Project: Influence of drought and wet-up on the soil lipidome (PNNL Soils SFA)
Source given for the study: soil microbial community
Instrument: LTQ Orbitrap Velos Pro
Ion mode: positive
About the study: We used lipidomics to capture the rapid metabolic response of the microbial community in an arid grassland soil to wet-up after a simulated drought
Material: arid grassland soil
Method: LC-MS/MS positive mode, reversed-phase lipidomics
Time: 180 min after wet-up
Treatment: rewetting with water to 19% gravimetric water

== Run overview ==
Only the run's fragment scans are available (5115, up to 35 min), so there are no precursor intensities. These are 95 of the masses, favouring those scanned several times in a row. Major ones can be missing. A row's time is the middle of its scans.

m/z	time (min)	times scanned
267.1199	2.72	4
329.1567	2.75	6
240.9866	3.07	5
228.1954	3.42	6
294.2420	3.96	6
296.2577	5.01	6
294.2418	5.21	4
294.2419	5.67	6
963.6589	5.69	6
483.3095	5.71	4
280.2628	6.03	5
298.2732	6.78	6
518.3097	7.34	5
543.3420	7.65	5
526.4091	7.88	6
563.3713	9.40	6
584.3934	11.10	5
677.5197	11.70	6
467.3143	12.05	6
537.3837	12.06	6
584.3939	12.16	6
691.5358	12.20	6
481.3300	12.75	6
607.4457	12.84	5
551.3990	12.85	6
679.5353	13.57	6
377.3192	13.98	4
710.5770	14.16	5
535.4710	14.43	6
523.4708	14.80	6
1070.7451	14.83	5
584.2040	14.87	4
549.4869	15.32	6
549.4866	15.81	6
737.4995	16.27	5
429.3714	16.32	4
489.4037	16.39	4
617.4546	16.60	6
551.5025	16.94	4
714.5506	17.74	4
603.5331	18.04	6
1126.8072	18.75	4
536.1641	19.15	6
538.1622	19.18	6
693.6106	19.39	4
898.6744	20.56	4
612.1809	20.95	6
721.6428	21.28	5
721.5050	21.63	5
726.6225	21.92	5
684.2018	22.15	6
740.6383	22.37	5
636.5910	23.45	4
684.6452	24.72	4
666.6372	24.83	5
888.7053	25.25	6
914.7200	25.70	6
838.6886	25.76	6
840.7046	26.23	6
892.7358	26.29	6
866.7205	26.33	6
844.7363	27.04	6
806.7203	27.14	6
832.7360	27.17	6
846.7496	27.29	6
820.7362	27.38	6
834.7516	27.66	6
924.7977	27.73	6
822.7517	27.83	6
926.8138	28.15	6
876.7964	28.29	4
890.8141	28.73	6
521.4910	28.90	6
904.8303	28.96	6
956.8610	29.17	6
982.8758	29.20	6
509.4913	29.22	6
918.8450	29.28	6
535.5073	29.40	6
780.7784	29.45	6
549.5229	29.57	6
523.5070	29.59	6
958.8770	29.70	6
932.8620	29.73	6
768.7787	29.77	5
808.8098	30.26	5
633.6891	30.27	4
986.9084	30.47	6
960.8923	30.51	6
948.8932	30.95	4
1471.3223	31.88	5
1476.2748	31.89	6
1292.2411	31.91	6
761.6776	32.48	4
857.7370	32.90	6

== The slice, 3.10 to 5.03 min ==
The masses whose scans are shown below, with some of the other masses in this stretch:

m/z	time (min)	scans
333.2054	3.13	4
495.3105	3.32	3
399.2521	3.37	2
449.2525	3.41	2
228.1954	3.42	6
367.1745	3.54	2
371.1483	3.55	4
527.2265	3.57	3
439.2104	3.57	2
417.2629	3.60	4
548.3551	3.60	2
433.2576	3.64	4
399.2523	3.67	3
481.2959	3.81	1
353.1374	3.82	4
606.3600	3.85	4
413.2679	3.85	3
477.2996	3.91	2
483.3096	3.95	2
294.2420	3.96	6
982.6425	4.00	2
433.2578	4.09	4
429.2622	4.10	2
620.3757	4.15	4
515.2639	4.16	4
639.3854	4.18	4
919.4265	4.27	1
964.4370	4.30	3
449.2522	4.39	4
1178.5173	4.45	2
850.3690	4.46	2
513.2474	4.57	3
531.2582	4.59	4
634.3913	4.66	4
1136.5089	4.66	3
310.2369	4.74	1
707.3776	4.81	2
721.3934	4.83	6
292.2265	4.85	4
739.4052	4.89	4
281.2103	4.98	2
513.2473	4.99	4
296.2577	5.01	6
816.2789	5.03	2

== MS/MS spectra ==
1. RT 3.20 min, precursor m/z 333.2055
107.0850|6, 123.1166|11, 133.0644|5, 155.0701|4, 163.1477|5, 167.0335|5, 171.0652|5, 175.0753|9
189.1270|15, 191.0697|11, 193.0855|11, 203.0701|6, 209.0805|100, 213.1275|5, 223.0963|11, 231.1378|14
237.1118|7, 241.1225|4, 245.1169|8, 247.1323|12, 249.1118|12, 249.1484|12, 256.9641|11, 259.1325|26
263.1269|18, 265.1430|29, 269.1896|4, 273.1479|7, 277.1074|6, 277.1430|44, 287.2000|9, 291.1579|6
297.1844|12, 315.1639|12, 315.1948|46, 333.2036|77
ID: Ion formula C20H29O4+; adduct and structure open. Confidence 1.00.
Fragment ions:
  107.0850 C8H11+
  123.1166 C9H15+
  133.0644 C9H9O+
  163.1477 C12H19+
  167.0335 C8H7O4+
  171.0652 C8H11O4+
  175.0753 C11H11O2+
  189.1270 C13H17O+
  191.0697 C11H11O3+
  193.0855 C11H13O3+
  203.0701 C12H11O3+
  209.0805 C11H13O4+
  213.1275 C15H17O+
  223.0963 C12H15O4+
  231.1378 C15H19O2+
  237.1118 C13H17O4+ (C7H12 lost)
  245.1169 C15H17O3+ (C5H12O lost)
  247.1323 C15H19O3+ (C5H10O lost)
  249.1118 C14H17O4+ (C6H12 lost)
  249.1484 C15H21O3+ (C5H8O lost)
  259.1325 C16H19O3+ (C4H10O lost)
  263.1269 C15H19O4+ (C5H10 lost)
  265.1430 C15H21O4+ (C5H8 lost)
  269.1896 C19H25O+ (CH2O2 + H2O lost)
  273.1479 C17H21O3+ (C3H8O lost)
  277.1430 C16H21O4+ (C4H8 lost)
  287.2000 C19H27O2+ (CH2O2 lost)
  291.1579 C17H23O4+ (C3H6 lost)
  297.1844 C20H25O2+ (2 H2O lost)
  315.1948 C20H27O3+ (H2O lost)
  333.2036 precursor

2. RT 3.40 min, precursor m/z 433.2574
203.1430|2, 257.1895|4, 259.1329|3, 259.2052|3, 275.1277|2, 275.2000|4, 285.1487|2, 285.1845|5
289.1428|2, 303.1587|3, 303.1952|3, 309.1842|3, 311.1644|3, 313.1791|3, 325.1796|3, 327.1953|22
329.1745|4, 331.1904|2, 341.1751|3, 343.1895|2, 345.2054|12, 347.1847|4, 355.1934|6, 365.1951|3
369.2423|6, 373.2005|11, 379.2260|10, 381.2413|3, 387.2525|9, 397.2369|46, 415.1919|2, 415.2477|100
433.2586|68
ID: Ion formula C25H37O6+; adduct and structure open. Confidence 0.99.
Fragment ions:
  275.2000 C18H27O2+
  285.1845 C19H25O2+
  327.1953 C21H27O3+
  345.2054 C21H29O4+ (C4H8O2 lost)
  369.2423 C24H33O3+ (CH2O2 + H2O lost)
  373.2005 C22H29O5+ (C3H8O lost)
  379.2260 C25H31O3+ (3 H2O lost)
  387.2525 C24H35O4+ (CH2O2 lost)
  397.2369 C25H33O4+ (2 H2O lost)
  415.2477 C25H35O5+ (H2O lost)
  433.2586 precursor

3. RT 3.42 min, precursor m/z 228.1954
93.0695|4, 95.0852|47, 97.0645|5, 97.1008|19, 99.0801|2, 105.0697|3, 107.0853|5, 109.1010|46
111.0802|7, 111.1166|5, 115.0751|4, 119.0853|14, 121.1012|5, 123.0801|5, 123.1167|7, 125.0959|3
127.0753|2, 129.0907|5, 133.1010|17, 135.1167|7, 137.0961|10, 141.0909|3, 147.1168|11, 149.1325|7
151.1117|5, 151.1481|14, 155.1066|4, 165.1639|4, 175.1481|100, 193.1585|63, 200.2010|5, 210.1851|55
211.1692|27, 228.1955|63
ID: Ion formula C13H26NO2+; adduct and structure open. Confidence 1.00.
Fragment ions:
  93.0695 C7H9+
  95.0852 C7H11+
  97.0645 C6H9O+
  97.1008 C7H13+
  107.0853 C8H11+
  109.1010 C8H13+
  111.0802 C7H11O+
  111.1166 C8H15+
  115.0751 C6H11O2+
  119.0853 C9H11+
  121.1012 C9H13+
  123.0801 C8H11O+
  123.1167 C9H15+
  129.0907 C7H13O2+ (C6H13N lost)
  133.1010 C10H13+
  135.1167 C10H15+
  147.1168 C11H15+
  149.1325 C11H17+
  151.1117 C10H15O+
  151.1481 C11H19+ (C2H7NO2 lost)
  175.1481 C13H19+ (2 H2O + NH3 lost)
  193.1585 C13H21O+ (H2O + NH3 lost)
  200.2010 C12H26NO+ (CO lost)
  210.1851 C13H24NO+ (H2O lost)
  211.1692 C13H23O2+ (NH3 lost)
  228.1955 precursor

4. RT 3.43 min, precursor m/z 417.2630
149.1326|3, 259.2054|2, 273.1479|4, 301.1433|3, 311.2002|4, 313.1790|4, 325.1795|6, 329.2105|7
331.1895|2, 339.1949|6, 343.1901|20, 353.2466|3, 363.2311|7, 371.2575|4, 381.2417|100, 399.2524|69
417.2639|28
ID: Ion formula C25H37O5+; adduct and structure open. Confidence 0.98.
Fragment ions:
  273.1479 C17H21O3+
  329.2105 C21H29O3+ (C4H8O2 lost)
  339.1949 C22H27O3+
  343.1901 C21H27O4+ (C4H10O lost)
  363.2311 C25H31O2+ (3 H2O lost)
  381.2417 C25H33O3+ (2 H2O lost)
  399.2524 C25H35O4+ (H2O lost)
  417.2639 precursor

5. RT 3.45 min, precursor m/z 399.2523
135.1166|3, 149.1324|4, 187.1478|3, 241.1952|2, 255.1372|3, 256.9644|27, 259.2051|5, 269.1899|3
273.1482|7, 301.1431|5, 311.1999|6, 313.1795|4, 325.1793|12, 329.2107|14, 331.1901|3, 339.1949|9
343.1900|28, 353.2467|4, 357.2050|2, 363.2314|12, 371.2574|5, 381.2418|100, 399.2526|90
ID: Ion formula C25H35O4+; adduct and structure open. Confidence 0.99.
Fragment ions:
  259.2051 C18H27O+
  273.1482 C17H21O3+
  301.1431 C18H21O4+ (C7H14 lost)
  311.1999 C21H27O2+ (C4H8O2 lost)
  313.1795 C20H25O3+ (C5H10O lost)
  325.1793 C21H25O3+ (C4H10O lost)
  329.2107 C21H29O3+ (C4H6O lost)
  339.1949 C22H27O3+ (C3H8O lost)
  343.1900 C21H27O4+ (C4H8 lost)
  353.2467 C24H33O2+ (CH2O2 lost)
  363.2314 C25H31O2+ (2 H2O lost)
  371.2574 C24H35O3+ (CO lost)
  381.2418 C25H33O3+ (H2O lost)
  399.2526 precursor

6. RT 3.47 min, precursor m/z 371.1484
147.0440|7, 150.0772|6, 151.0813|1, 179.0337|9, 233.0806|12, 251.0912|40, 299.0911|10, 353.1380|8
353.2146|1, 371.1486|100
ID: Likely formula C21H22O6 ([M+H]+, ion C21H23O6+). Confidence 0.99.
Fragment ions:
  147.0440 C9H7O2+
  179.0337 C9H7O4+
  233.0806 C13H13O4+
  251.0912 C13H15O5+
  299.0911 C17H15O5+ (C4H8O lost)
  353.1380 C21H21O5+ (H2O lost)
  371.1486 precursor

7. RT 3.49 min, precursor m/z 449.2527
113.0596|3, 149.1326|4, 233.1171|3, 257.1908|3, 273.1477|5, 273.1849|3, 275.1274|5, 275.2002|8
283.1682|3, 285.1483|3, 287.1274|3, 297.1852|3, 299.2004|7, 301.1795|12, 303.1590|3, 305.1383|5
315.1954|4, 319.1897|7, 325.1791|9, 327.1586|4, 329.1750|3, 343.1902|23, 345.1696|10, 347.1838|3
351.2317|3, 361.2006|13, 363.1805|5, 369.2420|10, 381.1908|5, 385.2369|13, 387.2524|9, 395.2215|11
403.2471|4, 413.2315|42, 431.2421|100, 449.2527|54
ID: Likely formula C25H36O7 ([M+H]+, ion C25H37O7+). Confidence 0.95.
Fragment ions:
  273.1477 C17H21O3+
  275.1274 C16H19O4+
  275.2002 C18H27O2+
  299.2004 C20H27O2+
  301.1795 C19H25O3+
  305.1383 C17H21O5+
  319.1897 C19H27O4+
  343.1902 C21H27O4+
  345.1696 C20H25O5+
  361.2006 C21H29O5+ (C4H8O2 lost)
  363.1805 C20H27O6+ (C5H10O lost)
  369.2420 C24H33O3+ (CH4O4 lost)
  381.1908 C20H29O7+ (C5H8 lost)
  385.2369 C24H33O4+ (CH2O2 + H2O lost)
  387.2524 C24H35O4+ (CH2O3 lost)
  395.2215 C25H31O4+ (3 H2O lost)
  413.2315 C25H33O5+ (2 H2O lost)
  431.2421 C25H35O6+ (H2O lost)
  449.2527 precursor

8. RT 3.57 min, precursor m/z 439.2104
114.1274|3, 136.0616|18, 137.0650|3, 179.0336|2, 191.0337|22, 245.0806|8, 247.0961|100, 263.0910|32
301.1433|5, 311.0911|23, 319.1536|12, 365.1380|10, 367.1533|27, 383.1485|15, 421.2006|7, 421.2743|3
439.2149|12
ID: Ion formula C26H31O6+; adduct and structure open. Confidence 1.00.
Fragment ions:
  191.0337 C10H7O4+
  245.0806 C14H13O4+
  247.0961 C14H15O4+
  263.0910 C14H15O5+
  301.1433 C18H21O4+
  311.0911 C18H15O5+
  319.1536 C18H23O5+
  365.1380 C22H21O5+ (C4H10O lost)
  367.1533 C22H23O5+ (C4H8O lost)
  383.1485 C22H23O6+ (C4H8 lost)
  421.2006 C26H29O5+ (H2O lost)
  439.2149 precursor

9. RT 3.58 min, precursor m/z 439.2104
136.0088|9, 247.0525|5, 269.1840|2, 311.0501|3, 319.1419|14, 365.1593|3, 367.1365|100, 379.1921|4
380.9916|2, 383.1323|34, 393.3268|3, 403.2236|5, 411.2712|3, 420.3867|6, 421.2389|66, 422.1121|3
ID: Ion formula C26H31O6+; adduct and structure open. This scan alone may not settle the call. Much of the strong signal is not assigned to this ion.

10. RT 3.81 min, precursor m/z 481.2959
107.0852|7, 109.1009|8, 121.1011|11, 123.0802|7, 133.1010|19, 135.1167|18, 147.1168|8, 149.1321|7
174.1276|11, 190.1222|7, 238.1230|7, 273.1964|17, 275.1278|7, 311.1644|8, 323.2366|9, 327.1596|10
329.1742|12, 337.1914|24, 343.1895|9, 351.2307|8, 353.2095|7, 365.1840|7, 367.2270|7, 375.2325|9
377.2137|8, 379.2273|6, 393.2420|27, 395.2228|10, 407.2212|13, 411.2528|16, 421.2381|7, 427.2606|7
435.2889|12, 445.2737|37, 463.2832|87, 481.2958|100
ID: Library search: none. No confident formula. Precursor loses 2 H2O to 445.2737. By mass alone: 174.1276 C12H16N+, 149.1321 C11H17+, 147.1168 C11H15+, 135.1167 C10H15+, 133.1010 C10H13+, 123.0802 C8H11O+, 121.1011 C9H13+, 109.1009 C8H13+, 107.0852 C8H11+.

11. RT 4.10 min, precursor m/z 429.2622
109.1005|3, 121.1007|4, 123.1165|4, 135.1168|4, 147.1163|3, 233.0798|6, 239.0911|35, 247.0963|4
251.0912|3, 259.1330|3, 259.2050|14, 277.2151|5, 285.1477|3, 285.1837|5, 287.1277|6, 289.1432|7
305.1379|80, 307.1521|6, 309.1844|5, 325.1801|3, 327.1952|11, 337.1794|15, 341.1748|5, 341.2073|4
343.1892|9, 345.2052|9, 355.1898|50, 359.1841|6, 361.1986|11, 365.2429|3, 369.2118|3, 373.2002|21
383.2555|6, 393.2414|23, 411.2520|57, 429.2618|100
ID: Ion formula C26H37O5+; adduct and structure open. Confidence 0.99.
Fragment ions:
  121.1007 C9H13+
  123.1165 C9H15+
  135.1168 C10H15+
  233.0798 C13H13O4+
  239.0911 C12H15O5+
  247.0963 C14H15O4+
  259.2050 C18H27O+
  277.2151 C18H29O2+
  285.1837 C19H25O2+
  287.1277 C17H19O4+
  289.1432 C17H21O4+
  305.1379 C17H21O5+
  307.1521 C17H23O5+
  309.1844 C21H25O2+
  327.1952 C21H27O3+
  341.1748 C21H25O4+ (C5H12O lost)
  343.1892 C21H27O4+ (C5H10O lost)
  345.2052 C21H29O4+ (C5H8O lost)
  355.1898 C22H27O4+ (C4H10O lost)
  359.1841 C21H27O5+ (C5H10 lost)
  361.1986 C21H29O5+ (C5H8 lost)
  373.2002 C22H29O5+ (C4H8 lost)
  383.2555 C25H35O3+ (CH2O2 lost)
  393.2414 C26H33O3+ (2 H2O lost)
  411.2520 C26H35O4+ (H2O lost)
  429.2618 precursor

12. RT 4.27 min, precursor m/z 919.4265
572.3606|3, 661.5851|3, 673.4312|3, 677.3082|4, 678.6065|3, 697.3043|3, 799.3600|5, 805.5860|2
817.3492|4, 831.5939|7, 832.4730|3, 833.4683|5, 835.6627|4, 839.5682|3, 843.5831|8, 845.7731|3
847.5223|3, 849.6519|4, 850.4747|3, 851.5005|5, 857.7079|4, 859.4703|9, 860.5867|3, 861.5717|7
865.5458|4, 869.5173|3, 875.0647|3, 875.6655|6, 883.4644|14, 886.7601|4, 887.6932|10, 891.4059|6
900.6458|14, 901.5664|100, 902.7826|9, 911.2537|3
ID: Ion formula probably C45H68NaO18+. Much of the strong signal is not assigned to this ion.

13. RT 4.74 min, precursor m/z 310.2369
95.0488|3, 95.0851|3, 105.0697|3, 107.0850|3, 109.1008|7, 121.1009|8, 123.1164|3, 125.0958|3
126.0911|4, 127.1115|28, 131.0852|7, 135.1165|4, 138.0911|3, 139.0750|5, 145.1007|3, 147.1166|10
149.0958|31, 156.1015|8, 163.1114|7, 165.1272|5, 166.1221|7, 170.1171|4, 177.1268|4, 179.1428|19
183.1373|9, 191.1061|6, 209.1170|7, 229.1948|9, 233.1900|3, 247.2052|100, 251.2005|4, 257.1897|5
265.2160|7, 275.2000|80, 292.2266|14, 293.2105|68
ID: Ion formula C18H32NO3+; adduct and structure open. Confidence 0.96.
Fragment ions:
  109.1008 C8H13+
  121.1009 C9H13+
  127.1115 C8H15O+
  131.0852 C10H11+
  139.0750 C8H11O2+
  147.1166 C11H15+
  149.0958 C10H13O+
  156.1015 C8H14NO2+
  163.1114 C11H15O+
  165.1272 C11H17O+
  166.1221 C10H16NO+
  170.1171 C9H16NO2+
  177.1268 C12H17O+
  179.1428 C12H19O+
  183.1373 C11H19O2+
  209.1170 C12H17O3+
  229.1948 C17H25+
  247.2052 C17H27O+ (CH5NO2 lost)
  257.1897 C18H25O+ (2 H2O + NH3 lost)
  265.2160 C17H29O2+ (CH3NO lost)
  275.2000 C18H27O2+ (H2O + NH3 lost)
  292.2266 C18H30NO2+ (H2O lost)
  293.2105 C18H29O3+ (NH3 lost)

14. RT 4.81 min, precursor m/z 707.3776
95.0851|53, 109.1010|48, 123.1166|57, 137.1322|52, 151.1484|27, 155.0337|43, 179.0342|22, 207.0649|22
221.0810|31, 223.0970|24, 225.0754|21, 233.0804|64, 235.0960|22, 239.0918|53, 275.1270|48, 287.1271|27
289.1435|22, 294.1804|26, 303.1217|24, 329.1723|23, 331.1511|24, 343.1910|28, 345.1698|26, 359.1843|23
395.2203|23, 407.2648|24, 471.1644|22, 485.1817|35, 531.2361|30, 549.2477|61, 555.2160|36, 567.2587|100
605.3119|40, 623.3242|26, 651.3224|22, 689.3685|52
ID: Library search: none. Ranked ion formulas (unconfirmed): C42H51N4O6+ 0.16. Precursor loses H2O to 689.3685. By mass alone: 155.0337 C7H7O4+, 137.1322 C10H17+, 123.1166 C9H15+, 109.1010 C8H13+, 95.0851 C7H11+.

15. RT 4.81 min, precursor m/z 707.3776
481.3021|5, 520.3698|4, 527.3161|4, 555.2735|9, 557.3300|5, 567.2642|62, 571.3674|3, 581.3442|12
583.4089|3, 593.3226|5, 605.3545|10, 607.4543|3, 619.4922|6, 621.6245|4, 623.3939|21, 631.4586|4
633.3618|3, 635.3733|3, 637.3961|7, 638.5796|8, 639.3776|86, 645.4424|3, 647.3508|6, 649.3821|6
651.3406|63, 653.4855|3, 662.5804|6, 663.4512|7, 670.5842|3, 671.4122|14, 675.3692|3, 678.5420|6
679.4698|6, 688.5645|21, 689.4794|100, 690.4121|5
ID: Ion formula probably C42H51N4O6+.

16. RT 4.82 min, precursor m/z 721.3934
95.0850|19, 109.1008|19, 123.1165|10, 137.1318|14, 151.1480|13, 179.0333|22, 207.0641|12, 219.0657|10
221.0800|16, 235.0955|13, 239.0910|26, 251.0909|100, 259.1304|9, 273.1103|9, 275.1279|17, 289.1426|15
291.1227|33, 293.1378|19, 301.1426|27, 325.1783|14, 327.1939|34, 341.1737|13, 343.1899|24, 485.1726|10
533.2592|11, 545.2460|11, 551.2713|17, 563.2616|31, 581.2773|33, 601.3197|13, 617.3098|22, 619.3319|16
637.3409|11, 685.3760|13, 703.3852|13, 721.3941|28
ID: Ion formula probably C43H53N4O6+. This scan alone may not settle the call. Confidence 0.77.
Fragment ions:
  95.0850 C7H11+
  109.1008 C8H13+
  123.1165 C9H15+
  137.1318 C10H17+
  151.1480 C11H19+
  179.0333 C9H7O4+
  207.0641 C11H11O4+
  219.0657 C13H7N4+
  221.0800 C12H13O4+
  235.0955 C13H15O4+
  325.1783 C21H25O3+
  327.1939 C21H27O3+
  545.2460 C40H33O2+
  563.2616 C34H35N4O4+
  581.2773 C36H39NO6+•
  617.3098 C38H41N4O4+
  703.3852 C43H51N4O5+ (H2O lost)
  721.3941 precursor

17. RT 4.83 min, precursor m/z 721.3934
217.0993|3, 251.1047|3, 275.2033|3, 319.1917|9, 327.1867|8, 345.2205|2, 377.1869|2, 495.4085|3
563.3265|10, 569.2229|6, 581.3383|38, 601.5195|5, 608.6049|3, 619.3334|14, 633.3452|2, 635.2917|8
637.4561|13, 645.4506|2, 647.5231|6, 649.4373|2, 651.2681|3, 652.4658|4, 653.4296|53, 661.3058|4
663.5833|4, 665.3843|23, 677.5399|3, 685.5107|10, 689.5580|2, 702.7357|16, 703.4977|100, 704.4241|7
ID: Ion formula probably C43H53N4O6+. This scan alone may not settle the call. Much of the strong signal is not assigned to this ion.

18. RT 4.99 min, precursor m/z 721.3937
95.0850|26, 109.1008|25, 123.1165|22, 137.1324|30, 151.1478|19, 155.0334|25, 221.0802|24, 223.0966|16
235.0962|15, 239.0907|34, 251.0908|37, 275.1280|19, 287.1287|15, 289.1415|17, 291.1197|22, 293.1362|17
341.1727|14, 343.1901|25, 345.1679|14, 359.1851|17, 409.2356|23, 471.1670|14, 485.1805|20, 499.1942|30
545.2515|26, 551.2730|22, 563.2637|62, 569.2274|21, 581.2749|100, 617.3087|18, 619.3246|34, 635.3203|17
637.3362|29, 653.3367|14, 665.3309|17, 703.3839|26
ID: Ion formula probably C43H53N4O6+. This scan alone may not settle the call. Confidence 0.77.
Fragment ions:
  95.0850 C7H11+
  109.1008 C8H13+
  123.1165 C9H15+
  137.1324 C10H17+
  151.1478 C11H19+
  155.0334 C7H7O4+
  221.0802 C12H13O4+
  239.0907 C12H15O5+
  251.0908 C13H15O5+
  287.1287 C18H15N4+
  291.1197 C14H17N3O4+•
  341.1727 C21H25O4+
  345.1679 C20H25O5+
  409.2356 C26H33O4+
  485.1805 C27H25N4O5+
  499.1942 C28H27N4O5+
  545.2515 C34H33N4O3+
  563.2637 C34H35N4O4+
  581.2749 C34H37N4O5+
  617.3087 C38H41N4O4+
  619.3246 C38H43N4O4+
  635.3203 C38H43N4O5+ (C5H10O lost)
  637.3362 C38H45N4O5+ (C5H8O lost)
  665.3309 C39H45N4O6+ (C4H8 lost)
  703.3839 C43H51N4O5+ (H2O lost)

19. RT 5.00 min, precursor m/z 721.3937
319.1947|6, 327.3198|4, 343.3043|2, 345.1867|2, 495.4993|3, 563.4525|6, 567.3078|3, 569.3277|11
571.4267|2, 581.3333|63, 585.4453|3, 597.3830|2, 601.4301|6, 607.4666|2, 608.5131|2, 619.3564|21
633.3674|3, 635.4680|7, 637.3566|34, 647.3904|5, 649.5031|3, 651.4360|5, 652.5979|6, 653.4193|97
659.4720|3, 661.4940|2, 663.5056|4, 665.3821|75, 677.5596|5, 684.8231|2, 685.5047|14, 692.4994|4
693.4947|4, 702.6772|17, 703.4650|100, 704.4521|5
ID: Ion formula probably C43H53N4O6+. This scan alone may not settle the call. Much of the strong signal is not assigned to this ion.

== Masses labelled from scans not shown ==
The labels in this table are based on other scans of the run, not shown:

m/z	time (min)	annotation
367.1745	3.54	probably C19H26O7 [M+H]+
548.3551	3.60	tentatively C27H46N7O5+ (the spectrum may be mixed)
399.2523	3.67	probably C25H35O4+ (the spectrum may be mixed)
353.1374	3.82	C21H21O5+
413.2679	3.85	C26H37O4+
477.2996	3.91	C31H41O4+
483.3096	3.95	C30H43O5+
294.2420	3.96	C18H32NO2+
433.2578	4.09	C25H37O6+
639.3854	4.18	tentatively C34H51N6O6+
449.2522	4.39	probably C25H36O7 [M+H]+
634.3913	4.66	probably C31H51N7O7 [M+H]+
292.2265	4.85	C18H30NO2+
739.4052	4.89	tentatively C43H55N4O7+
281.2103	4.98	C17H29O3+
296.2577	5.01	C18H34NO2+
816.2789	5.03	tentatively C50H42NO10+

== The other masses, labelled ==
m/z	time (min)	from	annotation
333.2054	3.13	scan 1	C20H29O4+
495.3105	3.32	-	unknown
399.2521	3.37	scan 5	C25H35O4+
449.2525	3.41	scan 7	probably C25H36O7 [M+H]+
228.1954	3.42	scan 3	C13H26NO2+
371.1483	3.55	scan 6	probably C21H22O6 [M+H]+
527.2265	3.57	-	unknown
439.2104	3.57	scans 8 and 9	C26H31O6+
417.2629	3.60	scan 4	C25H37O5+
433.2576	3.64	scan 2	C25H37O6+
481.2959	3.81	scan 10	unknown
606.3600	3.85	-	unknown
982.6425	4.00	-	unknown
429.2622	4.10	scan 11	C26H37O5+
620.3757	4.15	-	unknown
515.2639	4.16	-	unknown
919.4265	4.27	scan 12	tentatively C45H68NaO18+ (the spectrum may be mixed)
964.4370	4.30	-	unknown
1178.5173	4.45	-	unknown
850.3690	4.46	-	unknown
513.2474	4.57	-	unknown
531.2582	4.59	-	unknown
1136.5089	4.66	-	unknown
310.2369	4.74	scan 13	C18H32NO3+
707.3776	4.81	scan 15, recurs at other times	tentatively C42H51N4O6+ (perhaps background, or a peak's tail)
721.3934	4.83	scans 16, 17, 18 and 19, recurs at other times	tentatively C43H53N4O6+ (perhaps background, or a peak's tail)
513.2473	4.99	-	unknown